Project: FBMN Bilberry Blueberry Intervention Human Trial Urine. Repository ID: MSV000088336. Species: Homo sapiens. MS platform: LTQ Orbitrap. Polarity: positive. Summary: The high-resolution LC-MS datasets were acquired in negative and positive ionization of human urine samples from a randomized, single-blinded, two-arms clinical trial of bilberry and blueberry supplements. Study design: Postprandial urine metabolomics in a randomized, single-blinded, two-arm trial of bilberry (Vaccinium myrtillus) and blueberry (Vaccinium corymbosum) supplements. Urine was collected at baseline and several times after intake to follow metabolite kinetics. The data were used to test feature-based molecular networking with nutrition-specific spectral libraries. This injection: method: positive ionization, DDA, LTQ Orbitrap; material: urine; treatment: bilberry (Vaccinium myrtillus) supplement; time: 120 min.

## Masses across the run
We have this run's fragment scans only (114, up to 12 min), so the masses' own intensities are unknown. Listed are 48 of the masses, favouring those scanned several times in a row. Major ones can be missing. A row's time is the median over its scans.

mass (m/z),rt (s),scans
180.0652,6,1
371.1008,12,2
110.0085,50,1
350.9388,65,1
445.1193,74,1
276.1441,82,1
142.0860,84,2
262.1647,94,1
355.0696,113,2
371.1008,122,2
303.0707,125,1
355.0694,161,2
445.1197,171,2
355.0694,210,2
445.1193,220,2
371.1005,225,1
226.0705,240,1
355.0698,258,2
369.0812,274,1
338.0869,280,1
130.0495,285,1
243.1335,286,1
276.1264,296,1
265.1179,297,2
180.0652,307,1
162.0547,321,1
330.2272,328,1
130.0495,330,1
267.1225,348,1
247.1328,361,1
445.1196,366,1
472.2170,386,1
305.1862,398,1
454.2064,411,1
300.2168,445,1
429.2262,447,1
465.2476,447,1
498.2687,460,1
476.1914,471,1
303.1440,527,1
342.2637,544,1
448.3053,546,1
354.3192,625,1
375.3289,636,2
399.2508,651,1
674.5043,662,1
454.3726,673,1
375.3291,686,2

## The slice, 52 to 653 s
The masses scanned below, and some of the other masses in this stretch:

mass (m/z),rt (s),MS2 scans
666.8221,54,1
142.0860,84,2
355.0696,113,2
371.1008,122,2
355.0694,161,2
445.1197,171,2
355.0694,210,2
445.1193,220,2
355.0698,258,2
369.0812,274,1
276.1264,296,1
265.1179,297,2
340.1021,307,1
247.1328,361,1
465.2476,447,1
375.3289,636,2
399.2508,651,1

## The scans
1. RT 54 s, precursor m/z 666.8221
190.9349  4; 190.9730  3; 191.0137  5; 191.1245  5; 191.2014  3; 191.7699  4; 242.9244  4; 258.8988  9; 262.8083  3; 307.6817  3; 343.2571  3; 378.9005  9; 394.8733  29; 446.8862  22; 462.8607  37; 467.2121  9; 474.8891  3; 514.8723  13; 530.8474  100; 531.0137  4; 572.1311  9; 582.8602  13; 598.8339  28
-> Likely inorganic or metal-containing ion. (p = 0.80)

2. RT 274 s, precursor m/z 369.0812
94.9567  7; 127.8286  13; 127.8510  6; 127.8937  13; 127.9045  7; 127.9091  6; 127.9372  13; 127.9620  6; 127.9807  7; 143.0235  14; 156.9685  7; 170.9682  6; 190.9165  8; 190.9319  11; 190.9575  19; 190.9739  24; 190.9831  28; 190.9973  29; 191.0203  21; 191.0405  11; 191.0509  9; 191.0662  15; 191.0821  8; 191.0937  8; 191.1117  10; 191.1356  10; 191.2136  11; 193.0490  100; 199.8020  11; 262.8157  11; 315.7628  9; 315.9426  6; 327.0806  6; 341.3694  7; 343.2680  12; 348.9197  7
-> Tentative composition C16H17O10+.

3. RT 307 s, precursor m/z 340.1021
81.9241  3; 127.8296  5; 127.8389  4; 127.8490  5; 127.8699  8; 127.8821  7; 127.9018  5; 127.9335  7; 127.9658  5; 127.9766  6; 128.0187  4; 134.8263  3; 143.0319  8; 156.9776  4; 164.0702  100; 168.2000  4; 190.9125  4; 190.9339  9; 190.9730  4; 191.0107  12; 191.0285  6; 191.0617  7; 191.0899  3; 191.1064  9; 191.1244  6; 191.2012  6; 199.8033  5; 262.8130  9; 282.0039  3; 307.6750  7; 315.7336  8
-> Tentative composition C15H18NO8+. (p = 0.60).
Peaks:
191.1064 C12H15O2+ (loss of C3H3NO6)
164.0702 C9H10NO2+ (loss of C6H8O6)

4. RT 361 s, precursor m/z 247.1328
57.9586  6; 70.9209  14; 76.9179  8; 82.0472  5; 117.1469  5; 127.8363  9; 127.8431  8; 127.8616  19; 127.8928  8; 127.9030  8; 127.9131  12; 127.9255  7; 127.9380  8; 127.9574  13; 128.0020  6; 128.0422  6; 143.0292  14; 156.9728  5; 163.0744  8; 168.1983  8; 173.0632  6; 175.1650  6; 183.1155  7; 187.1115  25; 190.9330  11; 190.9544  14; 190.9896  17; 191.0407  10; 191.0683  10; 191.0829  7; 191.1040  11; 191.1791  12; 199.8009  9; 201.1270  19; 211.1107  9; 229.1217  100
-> The ion is C15H19O3+. Some main peaks are unassigned, so the spectrum may be mixed.

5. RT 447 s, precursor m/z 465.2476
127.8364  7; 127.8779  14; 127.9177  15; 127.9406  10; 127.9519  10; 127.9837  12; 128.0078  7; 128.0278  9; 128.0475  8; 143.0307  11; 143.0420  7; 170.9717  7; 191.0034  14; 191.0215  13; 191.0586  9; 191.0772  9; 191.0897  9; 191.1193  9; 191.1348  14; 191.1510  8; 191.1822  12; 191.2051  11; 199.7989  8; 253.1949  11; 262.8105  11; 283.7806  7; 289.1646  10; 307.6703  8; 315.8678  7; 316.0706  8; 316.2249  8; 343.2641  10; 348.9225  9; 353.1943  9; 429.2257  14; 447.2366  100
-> Tentative composition C25H37O8+.

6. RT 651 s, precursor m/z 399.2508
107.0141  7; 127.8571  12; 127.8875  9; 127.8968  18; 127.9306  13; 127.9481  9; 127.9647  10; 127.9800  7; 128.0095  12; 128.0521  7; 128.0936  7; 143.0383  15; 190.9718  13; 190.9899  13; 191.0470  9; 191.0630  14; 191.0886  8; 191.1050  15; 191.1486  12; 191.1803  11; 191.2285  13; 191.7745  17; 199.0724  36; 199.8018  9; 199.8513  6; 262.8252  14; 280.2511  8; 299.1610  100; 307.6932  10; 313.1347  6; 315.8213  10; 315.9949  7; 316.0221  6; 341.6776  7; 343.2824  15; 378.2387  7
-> [M+H]+ of C18H39O7P; a weak lead is Tri(butoxyethyl)phosphate, CCCCOCCOP(=O)(OCCOCCCC)OCCOCCCC or something close to it.

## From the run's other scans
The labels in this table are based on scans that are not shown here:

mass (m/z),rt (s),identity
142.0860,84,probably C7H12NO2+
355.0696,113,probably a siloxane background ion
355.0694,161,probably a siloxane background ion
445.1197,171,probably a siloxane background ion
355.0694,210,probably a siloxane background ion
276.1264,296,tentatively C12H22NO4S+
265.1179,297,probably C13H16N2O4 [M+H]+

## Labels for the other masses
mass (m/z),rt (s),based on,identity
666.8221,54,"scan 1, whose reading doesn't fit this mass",unknown
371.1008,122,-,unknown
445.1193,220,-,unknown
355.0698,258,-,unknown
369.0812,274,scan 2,tentatively C16H17O10+
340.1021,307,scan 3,tentatively C15H18NO8+
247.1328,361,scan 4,probably C15H19O3+ (the spectrum may be mixed)
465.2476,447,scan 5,tentatively C25H37O8+
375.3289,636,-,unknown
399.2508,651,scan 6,"tentatively Tri(butoxyethyl)phosphate or an isomer, C18H39O7P [M+H]+, usually a lab contaminant"